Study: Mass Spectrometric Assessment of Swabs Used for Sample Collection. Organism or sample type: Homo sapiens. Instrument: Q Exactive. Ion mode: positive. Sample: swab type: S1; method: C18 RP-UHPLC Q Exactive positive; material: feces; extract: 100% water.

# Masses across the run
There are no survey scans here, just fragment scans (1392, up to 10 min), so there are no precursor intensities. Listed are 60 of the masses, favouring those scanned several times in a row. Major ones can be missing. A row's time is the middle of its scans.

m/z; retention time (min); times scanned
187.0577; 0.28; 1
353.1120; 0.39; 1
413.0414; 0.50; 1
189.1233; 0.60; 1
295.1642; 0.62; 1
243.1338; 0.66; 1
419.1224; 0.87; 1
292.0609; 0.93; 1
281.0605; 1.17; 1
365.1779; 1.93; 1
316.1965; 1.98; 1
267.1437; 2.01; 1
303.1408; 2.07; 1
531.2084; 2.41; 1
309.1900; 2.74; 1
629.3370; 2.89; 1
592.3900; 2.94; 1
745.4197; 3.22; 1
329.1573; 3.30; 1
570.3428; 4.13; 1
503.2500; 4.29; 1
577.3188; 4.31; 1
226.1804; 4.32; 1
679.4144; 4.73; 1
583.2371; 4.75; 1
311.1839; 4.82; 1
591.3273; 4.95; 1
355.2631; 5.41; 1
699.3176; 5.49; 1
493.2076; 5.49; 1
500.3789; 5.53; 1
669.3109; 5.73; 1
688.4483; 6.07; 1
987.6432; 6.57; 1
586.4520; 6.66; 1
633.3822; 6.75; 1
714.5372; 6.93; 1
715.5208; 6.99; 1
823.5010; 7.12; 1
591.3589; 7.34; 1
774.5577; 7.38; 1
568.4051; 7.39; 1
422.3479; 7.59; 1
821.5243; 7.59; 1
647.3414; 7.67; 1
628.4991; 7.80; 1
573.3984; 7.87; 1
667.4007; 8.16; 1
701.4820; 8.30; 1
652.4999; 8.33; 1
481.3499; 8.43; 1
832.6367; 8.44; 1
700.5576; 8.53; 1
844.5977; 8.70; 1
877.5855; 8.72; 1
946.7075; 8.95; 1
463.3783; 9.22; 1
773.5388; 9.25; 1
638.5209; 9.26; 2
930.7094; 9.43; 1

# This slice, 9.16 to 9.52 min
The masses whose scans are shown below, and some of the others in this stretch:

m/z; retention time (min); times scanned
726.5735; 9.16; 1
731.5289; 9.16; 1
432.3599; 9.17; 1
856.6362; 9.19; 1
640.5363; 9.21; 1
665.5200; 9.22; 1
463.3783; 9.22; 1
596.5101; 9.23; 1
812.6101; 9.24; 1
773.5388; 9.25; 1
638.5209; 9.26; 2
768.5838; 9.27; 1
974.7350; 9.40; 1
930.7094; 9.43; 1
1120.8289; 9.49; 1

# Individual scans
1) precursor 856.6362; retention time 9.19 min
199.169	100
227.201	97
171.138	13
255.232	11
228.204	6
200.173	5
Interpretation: Ion C44H90NO14+, likely [M+NH4]+ of C44H86O14; structure open. Confidence 0.97.
Peak formulas, by exact mass: 171.138 = C10H19O2+ | 199.169 = C12H23O2+ | 227.201 = C14H27O2+ | 255.232 = C16H31O2+
Chance of each structure for C44H86O14 [M+NH4]+: CCCCCCCCCCCC(=O)OCCOCCOCCOCCOCCOCCOCCOCCOCCOCCOCCOC(=O)CCCCCCCCC, p=0.25 | CCCCCCCCCCCCCC(=O)OCCOCCOCCOCCOCCOCCOCCOCCOCCOCCOCCOC(=O)CCCCCCC (in silico), p=0.16 | something else, p=0.59

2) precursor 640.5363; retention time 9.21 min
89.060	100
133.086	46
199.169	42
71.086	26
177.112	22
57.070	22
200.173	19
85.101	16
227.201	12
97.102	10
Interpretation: Tentatively CCCCCCCCCCCCCCCCCCOCCOCCOCCOCCOCCOCCOCCOCCO or a related isomer (C34H70O9, [M+NH4]+). Confidence 0.60.
Peak formulas, by exact mass: 57.070 = C4H9+ | 71.086 = C5H11+ | 85.101 = C6H13+ | 97.102 = C7H13+ | 199.169 = C12H23O2+ | 227.201 = C14H27O2+

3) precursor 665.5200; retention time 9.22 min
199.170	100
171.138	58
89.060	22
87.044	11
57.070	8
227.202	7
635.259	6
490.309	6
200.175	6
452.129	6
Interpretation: Ion formula probably C36H73O10+. This scan alone may not settle the call. Confidence 0.71.
Peak formulas, by exact mass: 57.070 = C4H9+ | 87.044 = C4H7O2+ | 171.138 = C10H19O2+ | 199.170 = C12H23O2+
Chance of each structure for C36H72O10 [M+H]+: CCCCCCCCCCCCCCCCCCCC(=O)OCCOCCOCCOCCOCCOCCOCCOCCO (in silico), p=0.10 | something else, p=0.90

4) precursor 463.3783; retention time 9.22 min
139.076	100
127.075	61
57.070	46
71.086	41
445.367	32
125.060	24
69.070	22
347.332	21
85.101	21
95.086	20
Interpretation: Ion formula C29H51O4+; adduct and structure open. Confidence 0.98.
Peak formulas, by exact mass: 57.070 = C4H9+ | 69.070 = C5H9+ | 71.086 = C5H11+ | 85.101 = C6H13+ | 95.086 = C7H11+ | 125.060 = C7H9O2+ | 127.075 = C7H11O2+ | 139.076 = C8H11O2+ | 347.332 = C24H43O+ | 445.367 = C29H49O3+ (loss of H2O)

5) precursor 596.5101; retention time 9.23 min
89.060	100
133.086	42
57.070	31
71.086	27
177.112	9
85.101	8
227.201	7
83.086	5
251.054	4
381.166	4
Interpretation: Ion C32H70NO8+, likely [M+NH4]+ of C32H66O8; structure open. Confidence 0.84.
Peak formulas, by exact mass: 57.070 = C4H9+ | 71.086 = C5H11+ | 83.086 = C6H11+ | 85.101 = C6H13+ | 227.201 = C14H27O2+
Chance of each structure for C32H66O8 [M+NH4]+: CCCCCCCCCCCCCCCCCCOCCOCCOCCOCCOCCOCCOCCO, p=0.49 | something else, p=0.51

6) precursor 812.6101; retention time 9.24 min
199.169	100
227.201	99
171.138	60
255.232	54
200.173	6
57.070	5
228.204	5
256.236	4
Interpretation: Ion C42H86NO13+, likely [M+NH4]+ of C42H82O13; structure open. Confidence 0.98.
Peak formulas, by exact mass: 57.070 = C4H9+ | 171.138 = C10H19O2+ | 199.169 = C12H23O2+ | 227.201 = C14H27O2+ | 255.232 = C16H31O2+
Chance of each structure for C42H82O13 [M+NH4]+: CCCCCCCCCCCC(=O)OCCOCCOCCOCCOCCOCCOCCOCCOCCOCCOC(=O)CCCCCCCCC, p=0.32 | CCCCCCCCCCCCCC(=O)OCCOCCOCCOCCOCCOCCOCCOCCOCCOCCOC(=O)CCCCCCC (in silico), p=0.09 | something else, p=0.59

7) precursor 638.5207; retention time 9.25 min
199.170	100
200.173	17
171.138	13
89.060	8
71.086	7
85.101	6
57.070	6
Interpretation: Ion formula probably C34H72NO9+. Confidence 0.51.
Peak formulas, by exact mass: 57.070 = C4H9+ | 71.086 = C5H11+ | 85.101 = C6H13+ | 171.138 = C10H19O2+ | 199.170 = C12H23O2+
Chance of each structure for C34H68O9 [M+NH4]+: CCCCCCCCCCOCCOCCOCCOCCOCCOCCOCCOC(=O)CCCCCCCCC, p=0.41 | something else, p=0.59

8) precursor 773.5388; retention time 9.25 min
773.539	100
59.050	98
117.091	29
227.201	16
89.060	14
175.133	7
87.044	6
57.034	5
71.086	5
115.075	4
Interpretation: Tentatively CCCCCCCCCCCC(=O)OCCOCCOCCOCCOCCOCCOCCOCCOCCOC(=O)CCCCCCCCC or a related isomer (C40H78O12, [M+Na]+). This ion alone may not settle the call. Confidence 0.52.
Peak formulas, by exact mass: 57.034 = C3H5O+ | 59.050 = C3H7O+ | 71.086 = C5H11+ | 87.044 = C4H7O2+ | 89.060 = C4H9O2+ | 115.075 = C6H11O2+ | 117.091 = C6H13O2+ | 175.133 = C9H19O3+ | 227.201 = C14H27O2+ | 773.539 = C40H78NaO12+ (precursor)

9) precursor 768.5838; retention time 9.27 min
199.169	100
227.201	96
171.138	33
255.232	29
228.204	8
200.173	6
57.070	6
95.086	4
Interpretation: Elutes with scan 8, and together they fit one molecule, C40H78O12, as [M+Na]+ there and [M+NH4]+ here. That would make the ion C40H82NO12+.
Peak formulas, by exact mass: 57.070 = C4H9+ | 95.086 = C7H11+ | 171.138 = C10H19O2+ | 199.169 = C12H23O2+ | 227.201 = C14H27O2+ | 255.232 = C16H31O2+
Chance of each structure for C40H78O12 [M+NH4]+: CCCCCCCCCCCC(=O)OCCOCCOCCOCCOCCOCCOCCOCCOCCOC(=O)CCCCCCCCC, p=0.44 | CCCCCCCCCCCCCC(=O)OCCOCCOCCOCCOCCOCCOCCOCCOCCOC(=O)CCCCCCC (in silico), p=0.08 | something else, p=0.48

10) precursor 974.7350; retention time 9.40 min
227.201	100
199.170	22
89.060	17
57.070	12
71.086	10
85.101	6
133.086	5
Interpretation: Small ions: 89.060 C4H9O2+, 85.101 C6H13+, 71.086 C5H11+, 57.070 C4H9+.

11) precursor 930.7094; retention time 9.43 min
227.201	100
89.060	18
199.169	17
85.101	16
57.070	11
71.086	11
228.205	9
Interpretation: Small ions: 89.060 C4H9O2+, 85.101 C6H13+, 71.086 C5H11+, 57.070 C4H9+.

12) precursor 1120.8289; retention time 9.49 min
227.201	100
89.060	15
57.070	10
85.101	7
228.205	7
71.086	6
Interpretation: Small ions: 89.060 C4H9O2+, 85.101 C6H13+, 71.086 C5H11+, 57.070 C4H9+.

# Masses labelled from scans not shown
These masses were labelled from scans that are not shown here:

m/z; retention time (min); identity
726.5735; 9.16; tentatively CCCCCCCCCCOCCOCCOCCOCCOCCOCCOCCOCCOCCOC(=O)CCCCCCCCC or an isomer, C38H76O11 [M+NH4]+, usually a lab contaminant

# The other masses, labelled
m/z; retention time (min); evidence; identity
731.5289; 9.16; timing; probably [M+Na]+ of the molecule that gives 726.5735 (C38H76O11), usually a lab contaminant
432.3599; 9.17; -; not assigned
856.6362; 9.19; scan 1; probably C44H86O14 [M+NH4]+
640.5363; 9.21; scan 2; tentatively CCCCCCCCCCCCCCCCCCOCCOCCOCCOCCOCCOCCOCCOCCO or an isomer, C34H70O9 [M+NH4]+, usually a lab contaminant
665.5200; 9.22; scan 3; tentatively C36H73O10+
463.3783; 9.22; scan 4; C29H51O4+
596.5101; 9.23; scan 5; probably C32H66O8 [M+NH4]+
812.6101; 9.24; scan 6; probably C42H82O13 [M+NH4]+
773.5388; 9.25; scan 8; tentatively CCCCCCCCCCCC(=O)OCCOCCOCCOCCOCCOCCOCCOCCOCCOC(=O)CCCCCCCCC or an isomer, C40H78O12 [M+Na]+, usually a lab contaminant
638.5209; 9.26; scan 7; tentatively C34H72NO9+
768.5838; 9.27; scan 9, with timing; probably [M+NH4]+ of the molecule that gives 773.5388 (C40H78O12), usually a lab contaminant
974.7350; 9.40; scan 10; not assigned
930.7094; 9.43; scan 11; not assigned
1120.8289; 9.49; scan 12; not assigned

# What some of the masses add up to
- At 9.16 min, 2 masses probably come from one molecule, tentatively CCCCCCCCCCOCCOCCOCCOCCOCCOCCOCCOCCOCCOC(=O)CCCCCCCCC or an isomer (C38H76O11), usually a lab contaminant: 726.5735 [M+NH4]+ and 731.5289 [M+Na]+.
- At 9.25 min, 2 masses probably come from one molecule, tentatively CCCCCCCCCCCC(=O)OCCOCCOCCOCCOCCOCCOCCOCCOCCOC(=O)CCCCCCCCC or an isomer (C40H78O12), usually a lab contaminant: 773.5388 [M+Na]+ and 768.5838 [M+NH4]+.